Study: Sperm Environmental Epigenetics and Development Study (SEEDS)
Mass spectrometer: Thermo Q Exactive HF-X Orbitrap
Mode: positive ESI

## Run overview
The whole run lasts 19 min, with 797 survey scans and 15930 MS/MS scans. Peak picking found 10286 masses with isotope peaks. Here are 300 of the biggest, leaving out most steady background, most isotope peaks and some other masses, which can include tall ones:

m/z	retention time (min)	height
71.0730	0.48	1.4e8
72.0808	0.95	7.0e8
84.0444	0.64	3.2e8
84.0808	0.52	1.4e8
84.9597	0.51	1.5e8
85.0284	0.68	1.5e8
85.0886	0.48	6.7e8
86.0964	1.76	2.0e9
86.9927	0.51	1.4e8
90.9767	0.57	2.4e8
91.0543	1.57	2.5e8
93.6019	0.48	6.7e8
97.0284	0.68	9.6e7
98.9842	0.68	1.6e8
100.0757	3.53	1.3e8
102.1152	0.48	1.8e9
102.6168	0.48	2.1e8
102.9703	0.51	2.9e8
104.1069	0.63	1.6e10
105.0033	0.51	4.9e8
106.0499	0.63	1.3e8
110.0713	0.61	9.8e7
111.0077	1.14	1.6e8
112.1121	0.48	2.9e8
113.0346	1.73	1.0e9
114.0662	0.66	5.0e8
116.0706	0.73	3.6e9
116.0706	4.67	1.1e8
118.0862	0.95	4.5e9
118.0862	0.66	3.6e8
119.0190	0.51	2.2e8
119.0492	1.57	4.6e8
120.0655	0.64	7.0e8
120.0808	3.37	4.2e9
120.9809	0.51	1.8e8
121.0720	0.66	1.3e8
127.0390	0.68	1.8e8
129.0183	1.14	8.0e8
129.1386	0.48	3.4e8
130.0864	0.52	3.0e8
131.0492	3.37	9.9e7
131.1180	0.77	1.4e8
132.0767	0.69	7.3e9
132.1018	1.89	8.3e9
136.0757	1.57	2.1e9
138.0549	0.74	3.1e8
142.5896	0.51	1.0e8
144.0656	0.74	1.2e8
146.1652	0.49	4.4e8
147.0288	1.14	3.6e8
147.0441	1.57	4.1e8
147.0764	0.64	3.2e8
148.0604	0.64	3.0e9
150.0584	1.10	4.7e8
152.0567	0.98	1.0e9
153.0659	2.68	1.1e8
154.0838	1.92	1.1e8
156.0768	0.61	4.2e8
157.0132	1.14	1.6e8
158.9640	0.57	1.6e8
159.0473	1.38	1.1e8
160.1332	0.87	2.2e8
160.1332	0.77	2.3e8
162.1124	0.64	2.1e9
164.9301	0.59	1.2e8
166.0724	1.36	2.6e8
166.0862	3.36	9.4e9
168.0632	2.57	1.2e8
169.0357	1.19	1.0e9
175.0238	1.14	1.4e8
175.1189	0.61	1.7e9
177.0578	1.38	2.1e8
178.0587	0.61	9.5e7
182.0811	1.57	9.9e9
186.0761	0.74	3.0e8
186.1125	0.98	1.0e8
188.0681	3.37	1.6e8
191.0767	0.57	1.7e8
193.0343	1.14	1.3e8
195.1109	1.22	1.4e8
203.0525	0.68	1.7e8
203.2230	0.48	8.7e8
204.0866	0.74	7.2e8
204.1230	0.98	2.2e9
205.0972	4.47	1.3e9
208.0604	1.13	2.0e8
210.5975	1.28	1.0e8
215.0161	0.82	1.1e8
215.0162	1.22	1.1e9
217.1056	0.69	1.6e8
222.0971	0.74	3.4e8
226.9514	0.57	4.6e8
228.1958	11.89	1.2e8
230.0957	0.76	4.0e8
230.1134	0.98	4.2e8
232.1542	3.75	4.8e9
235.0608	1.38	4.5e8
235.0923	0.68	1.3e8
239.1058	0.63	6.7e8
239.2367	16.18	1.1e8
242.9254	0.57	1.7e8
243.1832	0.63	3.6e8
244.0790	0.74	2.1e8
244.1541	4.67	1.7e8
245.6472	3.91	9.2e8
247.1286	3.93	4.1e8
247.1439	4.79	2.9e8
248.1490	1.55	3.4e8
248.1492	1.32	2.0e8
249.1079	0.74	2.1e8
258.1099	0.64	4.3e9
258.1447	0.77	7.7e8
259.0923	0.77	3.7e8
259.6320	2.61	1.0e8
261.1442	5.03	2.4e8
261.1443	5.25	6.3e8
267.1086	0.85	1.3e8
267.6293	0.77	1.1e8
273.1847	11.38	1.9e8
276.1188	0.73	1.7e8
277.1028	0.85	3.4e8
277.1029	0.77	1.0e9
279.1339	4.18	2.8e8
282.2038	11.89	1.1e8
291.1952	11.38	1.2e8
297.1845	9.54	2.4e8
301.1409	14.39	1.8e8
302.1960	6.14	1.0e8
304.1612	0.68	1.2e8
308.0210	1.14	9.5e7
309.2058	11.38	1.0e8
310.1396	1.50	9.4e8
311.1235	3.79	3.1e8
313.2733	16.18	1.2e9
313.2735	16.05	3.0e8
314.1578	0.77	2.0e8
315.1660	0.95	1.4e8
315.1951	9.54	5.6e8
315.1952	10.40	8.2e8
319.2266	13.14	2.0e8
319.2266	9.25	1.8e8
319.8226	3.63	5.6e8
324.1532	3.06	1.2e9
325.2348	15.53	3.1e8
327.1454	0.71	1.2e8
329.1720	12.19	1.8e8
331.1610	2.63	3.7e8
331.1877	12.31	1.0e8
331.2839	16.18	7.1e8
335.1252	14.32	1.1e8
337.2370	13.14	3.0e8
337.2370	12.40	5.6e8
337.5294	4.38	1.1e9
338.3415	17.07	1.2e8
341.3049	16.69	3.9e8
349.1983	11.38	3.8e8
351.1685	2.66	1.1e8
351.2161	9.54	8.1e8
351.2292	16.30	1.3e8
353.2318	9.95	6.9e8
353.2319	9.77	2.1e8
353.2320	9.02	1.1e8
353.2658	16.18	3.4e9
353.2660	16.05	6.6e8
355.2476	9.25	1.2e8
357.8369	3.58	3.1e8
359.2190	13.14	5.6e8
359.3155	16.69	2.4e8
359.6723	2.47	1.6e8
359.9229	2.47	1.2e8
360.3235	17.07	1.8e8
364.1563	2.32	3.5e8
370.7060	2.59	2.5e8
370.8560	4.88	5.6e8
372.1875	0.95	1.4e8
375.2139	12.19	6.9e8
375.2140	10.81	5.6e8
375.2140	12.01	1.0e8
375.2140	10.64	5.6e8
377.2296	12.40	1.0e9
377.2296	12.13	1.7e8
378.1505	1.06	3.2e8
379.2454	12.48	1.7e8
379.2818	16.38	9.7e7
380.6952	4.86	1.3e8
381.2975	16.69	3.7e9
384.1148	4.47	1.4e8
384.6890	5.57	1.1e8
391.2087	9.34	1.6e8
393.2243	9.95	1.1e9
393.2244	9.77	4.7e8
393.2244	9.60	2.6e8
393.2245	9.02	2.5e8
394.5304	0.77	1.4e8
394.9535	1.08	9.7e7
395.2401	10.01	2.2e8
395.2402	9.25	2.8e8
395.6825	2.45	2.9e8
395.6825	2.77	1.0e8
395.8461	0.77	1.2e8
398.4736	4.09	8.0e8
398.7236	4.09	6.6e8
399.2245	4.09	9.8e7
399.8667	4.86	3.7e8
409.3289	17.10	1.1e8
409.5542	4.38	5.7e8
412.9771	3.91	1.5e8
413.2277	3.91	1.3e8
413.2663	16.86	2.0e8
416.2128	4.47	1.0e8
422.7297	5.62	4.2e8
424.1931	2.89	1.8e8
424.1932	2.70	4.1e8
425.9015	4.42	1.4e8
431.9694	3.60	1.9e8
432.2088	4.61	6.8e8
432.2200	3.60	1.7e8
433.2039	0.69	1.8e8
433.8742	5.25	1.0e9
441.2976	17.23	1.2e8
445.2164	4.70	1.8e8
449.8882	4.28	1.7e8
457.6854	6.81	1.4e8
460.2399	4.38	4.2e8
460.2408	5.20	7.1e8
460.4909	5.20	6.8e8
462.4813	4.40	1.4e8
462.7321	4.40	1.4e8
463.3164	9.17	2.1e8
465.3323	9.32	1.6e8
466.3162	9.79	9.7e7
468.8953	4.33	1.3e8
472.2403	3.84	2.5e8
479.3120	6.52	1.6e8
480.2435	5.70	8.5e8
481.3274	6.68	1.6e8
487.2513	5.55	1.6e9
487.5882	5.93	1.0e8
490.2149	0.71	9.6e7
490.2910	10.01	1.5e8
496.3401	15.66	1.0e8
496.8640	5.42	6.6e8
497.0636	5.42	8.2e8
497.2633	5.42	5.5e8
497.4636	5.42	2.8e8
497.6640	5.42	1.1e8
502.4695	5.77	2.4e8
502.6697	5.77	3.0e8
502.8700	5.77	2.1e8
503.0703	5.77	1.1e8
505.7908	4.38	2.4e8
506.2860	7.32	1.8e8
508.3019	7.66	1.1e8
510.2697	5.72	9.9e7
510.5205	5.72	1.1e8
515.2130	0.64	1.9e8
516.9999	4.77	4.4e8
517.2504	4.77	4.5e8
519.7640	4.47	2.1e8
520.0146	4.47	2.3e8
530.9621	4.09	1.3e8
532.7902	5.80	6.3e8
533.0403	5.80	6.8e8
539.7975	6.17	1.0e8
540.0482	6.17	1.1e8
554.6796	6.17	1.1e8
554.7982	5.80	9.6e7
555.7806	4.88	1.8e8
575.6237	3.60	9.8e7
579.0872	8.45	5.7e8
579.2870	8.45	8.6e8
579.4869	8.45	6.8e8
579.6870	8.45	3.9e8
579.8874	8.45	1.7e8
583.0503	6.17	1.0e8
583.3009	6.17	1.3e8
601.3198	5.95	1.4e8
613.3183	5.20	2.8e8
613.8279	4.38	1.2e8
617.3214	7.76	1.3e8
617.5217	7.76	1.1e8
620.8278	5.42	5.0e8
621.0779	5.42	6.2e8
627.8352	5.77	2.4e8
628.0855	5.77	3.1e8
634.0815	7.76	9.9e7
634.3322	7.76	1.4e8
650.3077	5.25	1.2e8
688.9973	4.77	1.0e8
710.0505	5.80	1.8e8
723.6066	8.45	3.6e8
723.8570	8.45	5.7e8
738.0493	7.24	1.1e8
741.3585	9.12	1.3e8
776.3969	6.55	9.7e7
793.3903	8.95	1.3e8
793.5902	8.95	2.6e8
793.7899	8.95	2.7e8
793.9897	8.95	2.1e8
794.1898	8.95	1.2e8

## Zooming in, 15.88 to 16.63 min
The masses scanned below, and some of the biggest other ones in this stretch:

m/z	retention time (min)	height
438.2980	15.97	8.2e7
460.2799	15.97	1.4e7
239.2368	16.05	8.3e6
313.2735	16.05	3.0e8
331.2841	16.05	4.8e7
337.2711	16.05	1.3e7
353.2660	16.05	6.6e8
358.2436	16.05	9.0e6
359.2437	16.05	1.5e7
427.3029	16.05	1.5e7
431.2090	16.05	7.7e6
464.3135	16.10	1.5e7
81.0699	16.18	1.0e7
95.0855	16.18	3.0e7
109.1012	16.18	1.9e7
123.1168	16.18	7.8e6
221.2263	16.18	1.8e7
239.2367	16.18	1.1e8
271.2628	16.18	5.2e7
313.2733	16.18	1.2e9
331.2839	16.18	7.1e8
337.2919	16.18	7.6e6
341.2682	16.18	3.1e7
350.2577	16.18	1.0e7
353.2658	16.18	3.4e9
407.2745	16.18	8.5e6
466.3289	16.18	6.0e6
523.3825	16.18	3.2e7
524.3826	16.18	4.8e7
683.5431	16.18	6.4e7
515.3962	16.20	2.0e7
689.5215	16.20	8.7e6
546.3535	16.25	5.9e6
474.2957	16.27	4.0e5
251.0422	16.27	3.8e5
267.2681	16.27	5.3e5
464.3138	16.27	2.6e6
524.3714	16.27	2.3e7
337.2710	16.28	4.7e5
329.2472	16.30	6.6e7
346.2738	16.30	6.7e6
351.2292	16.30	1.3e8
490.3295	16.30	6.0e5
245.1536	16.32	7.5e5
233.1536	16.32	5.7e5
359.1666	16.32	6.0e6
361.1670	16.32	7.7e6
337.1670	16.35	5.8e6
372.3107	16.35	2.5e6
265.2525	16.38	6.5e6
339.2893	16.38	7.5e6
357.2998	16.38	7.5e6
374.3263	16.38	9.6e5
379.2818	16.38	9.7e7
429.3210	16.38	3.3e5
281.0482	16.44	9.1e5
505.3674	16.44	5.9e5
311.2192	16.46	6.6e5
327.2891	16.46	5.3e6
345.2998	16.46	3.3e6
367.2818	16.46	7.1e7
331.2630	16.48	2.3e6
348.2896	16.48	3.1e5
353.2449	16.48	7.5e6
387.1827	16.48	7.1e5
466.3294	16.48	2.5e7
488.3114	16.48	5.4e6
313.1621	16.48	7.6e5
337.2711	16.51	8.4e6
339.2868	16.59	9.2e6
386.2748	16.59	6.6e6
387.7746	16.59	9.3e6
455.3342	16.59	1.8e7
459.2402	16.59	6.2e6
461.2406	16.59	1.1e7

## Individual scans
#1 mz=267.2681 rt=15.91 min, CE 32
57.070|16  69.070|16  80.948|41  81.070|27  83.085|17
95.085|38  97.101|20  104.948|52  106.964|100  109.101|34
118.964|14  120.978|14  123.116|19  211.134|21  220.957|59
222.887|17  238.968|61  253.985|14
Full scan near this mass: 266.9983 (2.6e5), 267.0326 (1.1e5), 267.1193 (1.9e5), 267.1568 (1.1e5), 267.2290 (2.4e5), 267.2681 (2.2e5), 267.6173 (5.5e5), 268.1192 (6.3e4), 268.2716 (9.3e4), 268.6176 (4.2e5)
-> Tentative composition C18H35O+. Some main peaks are unassigned, so the spectrum may be mixed. The spectrum may be mixed.

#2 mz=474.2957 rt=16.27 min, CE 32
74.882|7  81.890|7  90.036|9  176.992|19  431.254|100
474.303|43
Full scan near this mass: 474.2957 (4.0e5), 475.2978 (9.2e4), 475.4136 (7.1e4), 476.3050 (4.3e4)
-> The ion is C22H46NNaO6P+. Class: Glycerophospholipids.
Annotated peaks:
- 176.992: C3H7NaO5P+
- 431.254: C20H41NaO6P+

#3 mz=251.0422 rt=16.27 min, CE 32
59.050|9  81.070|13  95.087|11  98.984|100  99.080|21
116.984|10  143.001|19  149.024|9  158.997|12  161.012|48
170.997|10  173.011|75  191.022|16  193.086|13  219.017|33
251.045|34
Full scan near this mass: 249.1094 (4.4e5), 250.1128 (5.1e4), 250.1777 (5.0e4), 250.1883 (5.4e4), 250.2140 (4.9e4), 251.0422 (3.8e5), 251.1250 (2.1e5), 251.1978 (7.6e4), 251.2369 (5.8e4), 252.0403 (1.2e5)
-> Reads as metal adduct ion.

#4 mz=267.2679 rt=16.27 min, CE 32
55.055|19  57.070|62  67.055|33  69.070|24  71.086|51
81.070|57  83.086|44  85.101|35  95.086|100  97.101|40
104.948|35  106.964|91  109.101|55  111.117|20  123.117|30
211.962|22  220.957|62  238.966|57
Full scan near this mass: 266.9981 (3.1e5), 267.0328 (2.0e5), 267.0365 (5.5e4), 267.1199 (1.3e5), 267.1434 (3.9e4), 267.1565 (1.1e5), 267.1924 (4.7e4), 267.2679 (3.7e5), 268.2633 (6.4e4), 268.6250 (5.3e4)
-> Tentative composition C18H35O+. The spectrum may be mixed.
Annotated peaks:
- 55.055: C4H7+
- 57.070: C4H9+
- 67.055: C5H7+
- 69.070: C5H9+
- 71.086: C5H11+
- 81.070: C6H9+
- 83.086: C6H11+
- 85.101: C6H13+
- 95.086: C7H11+
- 97.101: C7H13+
- 109.101: C8H13+
- 111.117: C8H15+
- 123.117: C9H15+

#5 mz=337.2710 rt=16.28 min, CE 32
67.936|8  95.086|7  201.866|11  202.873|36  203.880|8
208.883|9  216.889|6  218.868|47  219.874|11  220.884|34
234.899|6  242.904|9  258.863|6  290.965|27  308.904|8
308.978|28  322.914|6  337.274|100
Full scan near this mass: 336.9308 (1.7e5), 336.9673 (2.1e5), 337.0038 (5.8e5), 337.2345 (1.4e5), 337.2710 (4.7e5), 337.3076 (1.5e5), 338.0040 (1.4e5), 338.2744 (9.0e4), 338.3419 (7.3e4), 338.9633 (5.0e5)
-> Fragments with one fitting formula: 95.086 C7H11+. The spectrum may be mixed.

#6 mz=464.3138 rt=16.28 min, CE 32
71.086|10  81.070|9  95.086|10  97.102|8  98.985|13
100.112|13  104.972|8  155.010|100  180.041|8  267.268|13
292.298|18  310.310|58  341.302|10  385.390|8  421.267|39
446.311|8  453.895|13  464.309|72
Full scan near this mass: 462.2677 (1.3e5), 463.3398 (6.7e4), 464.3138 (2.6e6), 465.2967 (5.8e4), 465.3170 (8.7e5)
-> Fragments with one fitting formula: 100.112 C6H14N+, 97.102 C7H13+, 95.086 C7H11+, 81.070 C6H9+, 71.086 C5H11+.

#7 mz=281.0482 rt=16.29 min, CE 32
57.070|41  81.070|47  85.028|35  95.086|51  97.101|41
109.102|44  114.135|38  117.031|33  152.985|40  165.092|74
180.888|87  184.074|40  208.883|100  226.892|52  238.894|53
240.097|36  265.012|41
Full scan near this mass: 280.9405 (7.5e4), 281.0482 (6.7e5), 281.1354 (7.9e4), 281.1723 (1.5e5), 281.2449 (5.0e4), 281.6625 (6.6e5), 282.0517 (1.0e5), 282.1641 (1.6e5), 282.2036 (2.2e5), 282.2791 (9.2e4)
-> Reads as inorganic or metal-containing ion. The spectrum may be mixed.

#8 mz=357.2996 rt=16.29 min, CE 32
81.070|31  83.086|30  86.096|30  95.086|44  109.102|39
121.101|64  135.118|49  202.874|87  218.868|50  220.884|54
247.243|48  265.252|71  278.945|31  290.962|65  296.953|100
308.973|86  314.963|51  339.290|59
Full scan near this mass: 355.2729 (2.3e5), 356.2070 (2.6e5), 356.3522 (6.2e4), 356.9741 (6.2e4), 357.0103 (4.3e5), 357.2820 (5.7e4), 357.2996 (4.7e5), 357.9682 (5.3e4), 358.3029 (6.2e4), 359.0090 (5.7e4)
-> Neutral losses: H2O to 339.290. Fragments with one fitting formula: 121.101 C9H13+, 95.086 C7H11+, 86.096 C5H12N+, 83.086 C6H11+, 81.070 C6H9+. The spectrum may be mixed.

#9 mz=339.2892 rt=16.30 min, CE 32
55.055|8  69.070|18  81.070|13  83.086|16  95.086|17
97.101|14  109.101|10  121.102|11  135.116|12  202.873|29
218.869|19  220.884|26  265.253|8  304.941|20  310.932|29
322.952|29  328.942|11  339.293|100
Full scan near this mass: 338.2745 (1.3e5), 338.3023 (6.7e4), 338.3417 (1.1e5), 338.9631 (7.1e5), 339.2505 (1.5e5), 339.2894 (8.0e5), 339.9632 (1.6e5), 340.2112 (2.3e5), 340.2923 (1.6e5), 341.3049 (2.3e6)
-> Fragments with one fitting formula: 135.116 C10H15+, 121.102 C9H13+, 109.101 C8H13+, 97.101 C7H13+, 95.086 C7H11+, 83.086 C6H11+, 81.070 C6H9+, 69.070 C5H9+, 55.055 C4H7+. The spectrum may be mixed.

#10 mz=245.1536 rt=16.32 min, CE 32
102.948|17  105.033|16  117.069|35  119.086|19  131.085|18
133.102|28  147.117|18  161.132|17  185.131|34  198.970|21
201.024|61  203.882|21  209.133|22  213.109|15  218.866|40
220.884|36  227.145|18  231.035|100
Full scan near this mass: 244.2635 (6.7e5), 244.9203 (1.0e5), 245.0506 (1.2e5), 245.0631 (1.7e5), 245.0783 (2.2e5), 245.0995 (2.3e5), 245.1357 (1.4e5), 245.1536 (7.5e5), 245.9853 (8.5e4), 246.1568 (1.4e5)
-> Tentative composition C16H21O2+. The spectrum may be mixed.

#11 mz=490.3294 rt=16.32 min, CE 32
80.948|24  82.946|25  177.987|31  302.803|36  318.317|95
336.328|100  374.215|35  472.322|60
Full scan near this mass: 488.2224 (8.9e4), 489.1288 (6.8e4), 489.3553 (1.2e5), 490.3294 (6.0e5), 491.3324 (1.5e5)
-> The ion is C25H49NO6P+. This scan alone may not settle the call.

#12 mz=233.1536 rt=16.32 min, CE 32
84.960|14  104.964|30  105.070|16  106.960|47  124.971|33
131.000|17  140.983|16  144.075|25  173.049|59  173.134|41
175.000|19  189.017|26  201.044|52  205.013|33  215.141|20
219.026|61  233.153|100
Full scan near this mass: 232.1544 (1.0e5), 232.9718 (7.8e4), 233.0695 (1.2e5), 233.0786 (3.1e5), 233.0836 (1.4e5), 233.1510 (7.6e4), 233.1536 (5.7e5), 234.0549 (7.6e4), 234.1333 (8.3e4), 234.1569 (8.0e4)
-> Tentative composition C15H21O2+. This spectrum alone may not be enough to confirm it. The spectrum may be mixed.

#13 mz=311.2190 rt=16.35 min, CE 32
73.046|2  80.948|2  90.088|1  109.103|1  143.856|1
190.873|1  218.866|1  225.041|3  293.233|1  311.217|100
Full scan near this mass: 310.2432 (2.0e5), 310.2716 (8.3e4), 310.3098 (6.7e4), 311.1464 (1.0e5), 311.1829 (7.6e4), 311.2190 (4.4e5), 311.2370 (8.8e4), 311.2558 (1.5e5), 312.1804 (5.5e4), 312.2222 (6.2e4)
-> Reads as siloxane background ion. This scan alone may not settle the call. The spectrum may be mixed.

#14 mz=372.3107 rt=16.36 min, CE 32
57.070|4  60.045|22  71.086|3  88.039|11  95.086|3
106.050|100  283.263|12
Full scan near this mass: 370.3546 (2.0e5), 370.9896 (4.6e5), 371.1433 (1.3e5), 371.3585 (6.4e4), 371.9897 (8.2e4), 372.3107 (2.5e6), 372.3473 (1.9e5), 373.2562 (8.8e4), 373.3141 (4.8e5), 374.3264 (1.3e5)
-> The ion is C21H42NO4+. Class: Carboxylic acids and derivatives.
Annotated peaks:
- 60.045: C2H6NO+
- 88.039: C3H6NO2+
- 106.050: C3H8NO3+
- 283.263: C18H35O2+

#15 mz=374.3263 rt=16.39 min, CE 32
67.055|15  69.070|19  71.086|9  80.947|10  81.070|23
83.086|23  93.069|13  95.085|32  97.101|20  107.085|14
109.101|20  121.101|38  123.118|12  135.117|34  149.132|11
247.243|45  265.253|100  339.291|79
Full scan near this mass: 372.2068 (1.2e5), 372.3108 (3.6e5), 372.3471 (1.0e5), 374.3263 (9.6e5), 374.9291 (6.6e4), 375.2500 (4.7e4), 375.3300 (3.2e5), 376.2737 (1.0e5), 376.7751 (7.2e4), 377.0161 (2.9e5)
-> [M+NH4]+ of C21H40O4. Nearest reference: MG 18:1; the fit is partial. (monoacylglycerol).
Annotated peaks:
- 71.086: C5H11+
- 81.070: C6H9+
- 83.086: C6H11+
- 93.069: C7H9+
- 95.085: C7H11+
- 97.101: C7H13+
- 107.085: C8H11+
- 109.101: C8H13+
- 121.101: C9H13+
- 123.118: C9H15+
- 135.117: C10H15+
- 149.132: C11H17+
- 247.243: C18H31+
- 265.253: C18H33O+
- 339.291: C21H39O3+

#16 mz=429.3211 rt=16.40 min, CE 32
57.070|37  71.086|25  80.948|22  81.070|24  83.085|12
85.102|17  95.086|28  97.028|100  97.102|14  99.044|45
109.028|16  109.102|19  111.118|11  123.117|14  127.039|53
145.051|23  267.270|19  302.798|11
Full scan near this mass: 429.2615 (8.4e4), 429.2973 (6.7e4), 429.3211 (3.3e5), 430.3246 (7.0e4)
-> The ion is C24H45O6+.
Annotated peaks:
- 57.070: C4H9+
- 71.086: C5H11+
- 81.070: C6H9+
- 83.085: C6H11+
- 85.102: C6H13+
- 95.086: C7H11+
- 97.028: C5H5O2+
- 97.102: C7H13+
- 99.044: C5H7O2+
- 109.028: C6H5O2+
- 109.102: C8H13+
- 123.117: C9H15+
- 127.039: C6H7O3+
- 145.051: C6H9O4+

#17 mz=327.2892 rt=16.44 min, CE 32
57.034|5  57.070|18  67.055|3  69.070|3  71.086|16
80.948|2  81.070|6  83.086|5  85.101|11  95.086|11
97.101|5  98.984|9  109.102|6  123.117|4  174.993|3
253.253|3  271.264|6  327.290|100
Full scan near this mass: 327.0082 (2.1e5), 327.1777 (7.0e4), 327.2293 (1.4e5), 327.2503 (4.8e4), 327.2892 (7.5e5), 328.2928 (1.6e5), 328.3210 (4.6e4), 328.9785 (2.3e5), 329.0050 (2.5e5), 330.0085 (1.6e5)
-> The ion is C20H39O3+. Class: Glycerolipids.
Annotated peaks:
- 57.034: C3H5O+
- 57.070: C4H9+
- 67.055: C5H7+
- 69.070: C5H9+
- 71.086: C5H11+
- 81.070: C6H9+
- 83.086: C6H11+
- 85.101: C6H13+
- 95.086: C7H11+
- 97.101: C7H13+
- 109.102: C8H13+
- 123.117: C9H15+
- 253.253: C17H33O+
- 271.264: C17H35O2+
- 327.290: C20H39O3+ (precursor)

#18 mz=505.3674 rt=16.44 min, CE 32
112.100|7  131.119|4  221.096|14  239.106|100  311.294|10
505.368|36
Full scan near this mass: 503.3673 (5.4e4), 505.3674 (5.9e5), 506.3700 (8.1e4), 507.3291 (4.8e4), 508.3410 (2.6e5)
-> Likely formula C26H52N2O5S ([M+H]+, ion C26H53N2O5S+).
Annotated peaks:
- 131.119: C6H15N2O+
- 311.294: C20H39O2+
- 505.368: C26H53N2O5S+ (precursor)
Ranked candidates for C26H52N2O5S [M+H]+:
- CCCCCCCCCCCCCCCCCC(=O)OCCN1CCN(CCS(=O)(=O)O)CC1 (in silico) (21%)
- something else (79%)

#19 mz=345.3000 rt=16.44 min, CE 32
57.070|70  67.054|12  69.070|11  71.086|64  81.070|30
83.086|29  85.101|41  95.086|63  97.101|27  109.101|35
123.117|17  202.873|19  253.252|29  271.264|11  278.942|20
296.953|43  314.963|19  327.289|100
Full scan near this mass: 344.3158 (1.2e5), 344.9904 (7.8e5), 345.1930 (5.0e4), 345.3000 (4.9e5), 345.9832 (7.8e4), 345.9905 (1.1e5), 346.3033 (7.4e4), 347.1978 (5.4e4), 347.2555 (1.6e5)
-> Probably MG 17:0, C20H40O4, as [M+H]+. The spectrum may be mixed.
Annotated peaks:
- 57.070: C4H9+
- 67.054: C5H7+
- 69.070: C5H9+
- 71.086: C5H11+
- 81.070: C6H9+
- 83.086: C6H11+
- 85.101: C6H13+
- 95.086: C7H11+
- 97.101: C7H13+
- 109.101: C8H13+
- 123.117: C9H15+
- 271.264: C17H35O2+
- 327.289: C20H39O3+

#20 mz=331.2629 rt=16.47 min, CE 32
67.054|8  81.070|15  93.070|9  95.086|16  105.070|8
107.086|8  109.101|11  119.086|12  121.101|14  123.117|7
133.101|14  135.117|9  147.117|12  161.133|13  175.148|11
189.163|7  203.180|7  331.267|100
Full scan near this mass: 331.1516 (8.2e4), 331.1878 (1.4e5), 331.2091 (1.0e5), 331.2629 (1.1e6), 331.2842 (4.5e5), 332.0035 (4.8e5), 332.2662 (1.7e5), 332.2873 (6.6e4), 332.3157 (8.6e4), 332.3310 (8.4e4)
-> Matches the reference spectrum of FA 22:5: C22H34O2, ion [M+H]+. Double-bond position and branching are not determined. Class: fatty acid.
Annotated peaks:
- 81.070: C6H9+
- 93.070: C7H9+
- 95.086: C7H11+
- 105.070: C8H9+
- 107.086: C8H11+
- 109.101: C8H13+
- 119.086: C9H11+
- 121.101: C9H13+
- 123.117: C9H15+
- 133.101: C10H13+
- 135.117: C10H15+
- 147.117: C11H15+
- 161.133: C12H17+
- 175.148: C13H19+
- 189.163: C14H21+
- 203.180: C15H23+
- 331.267: C22H35O2+ (precursor)

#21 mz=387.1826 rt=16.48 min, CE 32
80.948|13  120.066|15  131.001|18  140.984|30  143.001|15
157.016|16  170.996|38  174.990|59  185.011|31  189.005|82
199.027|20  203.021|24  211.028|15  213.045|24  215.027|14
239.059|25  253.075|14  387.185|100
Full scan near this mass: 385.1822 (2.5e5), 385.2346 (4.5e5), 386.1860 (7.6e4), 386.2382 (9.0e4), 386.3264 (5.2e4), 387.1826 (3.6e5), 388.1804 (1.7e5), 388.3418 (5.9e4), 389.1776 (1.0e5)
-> Reads as metal adduct ion.

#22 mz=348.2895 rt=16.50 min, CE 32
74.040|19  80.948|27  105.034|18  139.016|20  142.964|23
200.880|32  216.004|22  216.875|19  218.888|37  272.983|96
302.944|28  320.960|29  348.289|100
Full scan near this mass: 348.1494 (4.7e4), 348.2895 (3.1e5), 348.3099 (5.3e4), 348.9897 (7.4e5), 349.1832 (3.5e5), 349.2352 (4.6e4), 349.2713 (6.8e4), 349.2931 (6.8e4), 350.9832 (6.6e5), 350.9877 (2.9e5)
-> Tentative composition C22H38NO2+. Some main peaks are unassigned, so the spectrum may be mixed. The spectrum may be mixed.

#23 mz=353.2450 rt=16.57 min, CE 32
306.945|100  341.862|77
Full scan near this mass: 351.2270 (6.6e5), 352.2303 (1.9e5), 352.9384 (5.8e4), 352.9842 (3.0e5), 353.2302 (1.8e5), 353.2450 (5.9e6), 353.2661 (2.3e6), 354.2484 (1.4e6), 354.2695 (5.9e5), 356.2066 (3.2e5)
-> Elutes with scan 20, and the two masses fit one molecule, C22H34O2, as [M+H]+ there and [M+Na]+ here. The ion is then C22H34NaO2+.

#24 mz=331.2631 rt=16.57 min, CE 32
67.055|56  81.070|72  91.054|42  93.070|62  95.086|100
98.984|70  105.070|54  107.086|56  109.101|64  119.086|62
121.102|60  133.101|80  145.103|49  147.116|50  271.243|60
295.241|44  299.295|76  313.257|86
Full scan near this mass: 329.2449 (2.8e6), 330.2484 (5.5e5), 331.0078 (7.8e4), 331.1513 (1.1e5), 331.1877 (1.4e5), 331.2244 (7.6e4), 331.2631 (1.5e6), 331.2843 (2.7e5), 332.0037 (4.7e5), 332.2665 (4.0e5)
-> Neutral losses: C2H4O2 to 271.243. Fragments with one fitting formula: 133.101 C10H13+, 121.102 C9H13+, 119.086 C9H11+, 109.101 C8H13+, 107.086 C8H11+, 105.070 C8H9+, 95.086 C7H11+, 93.070 C7H9+, 91.054 C7H7+, 81.070 C6H9+, 67.055 C5H7+.

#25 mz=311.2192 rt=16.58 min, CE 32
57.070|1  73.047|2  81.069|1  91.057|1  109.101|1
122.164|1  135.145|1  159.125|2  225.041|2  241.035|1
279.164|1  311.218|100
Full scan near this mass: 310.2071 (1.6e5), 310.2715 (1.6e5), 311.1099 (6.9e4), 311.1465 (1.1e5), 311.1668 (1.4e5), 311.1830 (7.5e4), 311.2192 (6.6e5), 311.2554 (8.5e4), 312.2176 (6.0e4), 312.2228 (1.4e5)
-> Reads as siloxane background ion. This scan alone may not settle the call.

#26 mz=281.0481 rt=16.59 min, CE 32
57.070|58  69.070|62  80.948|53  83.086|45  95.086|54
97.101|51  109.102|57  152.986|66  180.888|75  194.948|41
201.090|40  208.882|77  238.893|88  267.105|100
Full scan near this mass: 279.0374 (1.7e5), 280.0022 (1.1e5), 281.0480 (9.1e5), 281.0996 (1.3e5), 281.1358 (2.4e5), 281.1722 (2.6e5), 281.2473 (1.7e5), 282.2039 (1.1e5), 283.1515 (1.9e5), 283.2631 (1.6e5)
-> Reads as inorganic or metal-containing ion. This scan alone may not settle the call.

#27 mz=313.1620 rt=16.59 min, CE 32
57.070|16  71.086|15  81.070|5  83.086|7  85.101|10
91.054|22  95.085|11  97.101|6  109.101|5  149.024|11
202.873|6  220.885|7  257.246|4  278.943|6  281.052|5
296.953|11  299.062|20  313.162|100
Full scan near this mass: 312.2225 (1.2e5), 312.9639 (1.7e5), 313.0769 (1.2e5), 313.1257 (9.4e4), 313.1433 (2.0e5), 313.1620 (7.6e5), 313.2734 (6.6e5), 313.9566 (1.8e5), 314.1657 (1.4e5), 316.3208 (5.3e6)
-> Fragments with one fitting formula: 109.101 C8H13+, 97.101 C7H13+, 95.085 C7H11+, 91.054 C7H7+, 85.101 C6H13+, 83.086 C6H11+, 81.070 C6H9+, 71.086 C5H11+, 57.070 C4H9+. The spectrum may be mixed.

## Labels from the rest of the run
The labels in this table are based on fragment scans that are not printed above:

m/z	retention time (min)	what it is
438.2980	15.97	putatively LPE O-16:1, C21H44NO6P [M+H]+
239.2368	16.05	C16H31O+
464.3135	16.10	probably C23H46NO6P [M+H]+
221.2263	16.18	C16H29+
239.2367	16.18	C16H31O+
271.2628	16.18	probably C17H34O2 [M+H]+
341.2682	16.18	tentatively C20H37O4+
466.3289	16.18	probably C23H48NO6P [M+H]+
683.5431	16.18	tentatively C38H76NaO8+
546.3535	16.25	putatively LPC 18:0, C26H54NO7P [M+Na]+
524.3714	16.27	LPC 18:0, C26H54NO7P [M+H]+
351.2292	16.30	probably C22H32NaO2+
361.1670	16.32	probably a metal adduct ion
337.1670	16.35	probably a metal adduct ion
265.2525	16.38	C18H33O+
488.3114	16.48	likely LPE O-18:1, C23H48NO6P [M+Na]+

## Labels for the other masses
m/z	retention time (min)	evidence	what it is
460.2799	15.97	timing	probably [M+Na]+ of the molecule that gives 438.2980 (putatively LPE O-16:1)
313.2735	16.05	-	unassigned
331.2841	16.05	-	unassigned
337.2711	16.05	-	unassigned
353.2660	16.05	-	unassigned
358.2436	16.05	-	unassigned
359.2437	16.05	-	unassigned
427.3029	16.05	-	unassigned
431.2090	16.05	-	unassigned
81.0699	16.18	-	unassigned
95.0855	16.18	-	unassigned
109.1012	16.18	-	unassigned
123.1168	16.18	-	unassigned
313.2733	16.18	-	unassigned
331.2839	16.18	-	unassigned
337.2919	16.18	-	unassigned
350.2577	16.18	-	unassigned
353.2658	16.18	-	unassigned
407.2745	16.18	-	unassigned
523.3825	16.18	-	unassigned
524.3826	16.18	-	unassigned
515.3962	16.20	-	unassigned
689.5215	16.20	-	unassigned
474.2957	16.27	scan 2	C22H46NNaO6P+
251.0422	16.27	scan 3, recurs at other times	probably a metal adduct ion (perhaps background, or a peak's tail)
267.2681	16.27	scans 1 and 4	tentatively C18H35O+ (the spectrum may be mixed)
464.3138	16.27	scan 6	unassigned
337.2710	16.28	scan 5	unassigned
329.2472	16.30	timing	probably [M+H]+ of the molecule that gives 351.2292 (C22H32O2)
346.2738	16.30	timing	probably [M+NH4]+ of the molecule that gives 351.2292 (C22H32O2)
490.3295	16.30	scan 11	probably C25H49NO6P+
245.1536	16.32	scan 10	tentatively C16H21O2+ (the spectrum may be mixed)
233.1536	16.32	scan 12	tentatively C15H21O2+ (the spectrum may be mixed)
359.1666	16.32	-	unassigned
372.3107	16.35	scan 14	C21H42NO4+
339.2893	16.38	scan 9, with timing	probably [M+H-H2O]+ of the molecule that gives 374.3263 (tentatively MG 18:1 or an isomer)
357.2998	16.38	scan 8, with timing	probably [M+H]+ of the molecule that gives 374.3263 (tentatively MG 18:1 or an isomer)
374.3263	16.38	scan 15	tentatively MG 18:1 or an isomer, C21H40O4 [M+NH4]+
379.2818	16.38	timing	probably [M+Na]+ of the molecule that gives 374.3263 (tentatively MG 18:1 or an isomer)
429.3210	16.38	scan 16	C24H45O6+
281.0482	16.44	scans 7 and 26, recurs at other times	probably an inorganic or metal-containing ion (perhaps background, or a peak's tail)
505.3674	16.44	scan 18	probably C26H52N2O5S [M+H]+
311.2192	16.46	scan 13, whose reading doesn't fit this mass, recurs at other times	unassigned (perhaps background, or a peak's tail)
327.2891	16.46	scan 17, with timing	probably [M+H-H2O]+ of the molecule that gives 345.2998 (likely MG 17:0)
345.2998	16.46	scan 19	likely MG 17:0, C20H40O4 [M+H]+ (the spectrum may be mixed)
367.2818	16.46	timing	probably [M+Na]+ of the molecule that gives 345.2998 (likely MG 17:0)
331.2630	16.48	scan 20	putatively FA 22:5, C22H34O2 [M+H]+
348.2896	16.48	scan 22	tentatively C22H38NO2+ (the spectrum may be mixed)
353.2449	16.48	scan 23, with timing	probably [M+Na]+ of the molecule that gives 331.2630 (putatively FA 22:5)
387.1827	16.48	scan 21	probably a metal adduct ion
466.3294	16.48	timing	probably [M+H]+ of the molecule that gives 488.3114 (likely LPE O-18:1)
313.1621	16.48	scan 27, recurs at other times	unassigned (perhaps background, or a peak's tail)
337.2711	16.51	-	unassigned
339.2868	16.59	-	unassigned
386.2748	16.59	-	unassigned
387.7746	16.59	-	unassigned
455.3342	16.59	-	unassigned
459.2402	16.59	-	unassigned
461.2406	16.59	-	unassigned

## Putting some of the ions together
- At 15.97 min, 2 masses probably come from one molecule, putatively LPE O-16:1 (C21H44NO6P): 438.2980 [M+H]+ and 460.2799 [M+Na]+.
- At 16.30 min, 3 masses probably come from one molecule, C22H32O2: 351.2292 [M+Na]+, 329.2472 [M+H]+ and 346.2738 [M+NH4]+.
- At 16.38 min, 4 masses probably come from one molecule, tentatively MG 18:1 or an isomer (C21H40O4): 374.3263 [M+NH4]+, 357.2998 [M+H]+, 379.2818 [M+Na]+ and 339.2893 [M+H-H2O]+.
- At 16.46 min, 3 masses probably come from one molecule, likely MG 17:0 (C20H40O4): 345.2998 [M+H]+, 367.2818 [M+Na]+ and 327.2891 [M+H-H2O]+.
- At 16.48 min, 2 masses probably come from one molecule, putatively FA 22:5 (C22H34O2): 331.2630 [M+H]+ and 353.2449 [M+Na]+.
- At 16.48 min, 2 masses probably come from one molecule, likely LPE O-18:1 (C23H48NO6P): 488.3114 [M+Na]+ and 466.3294 [M+H]+.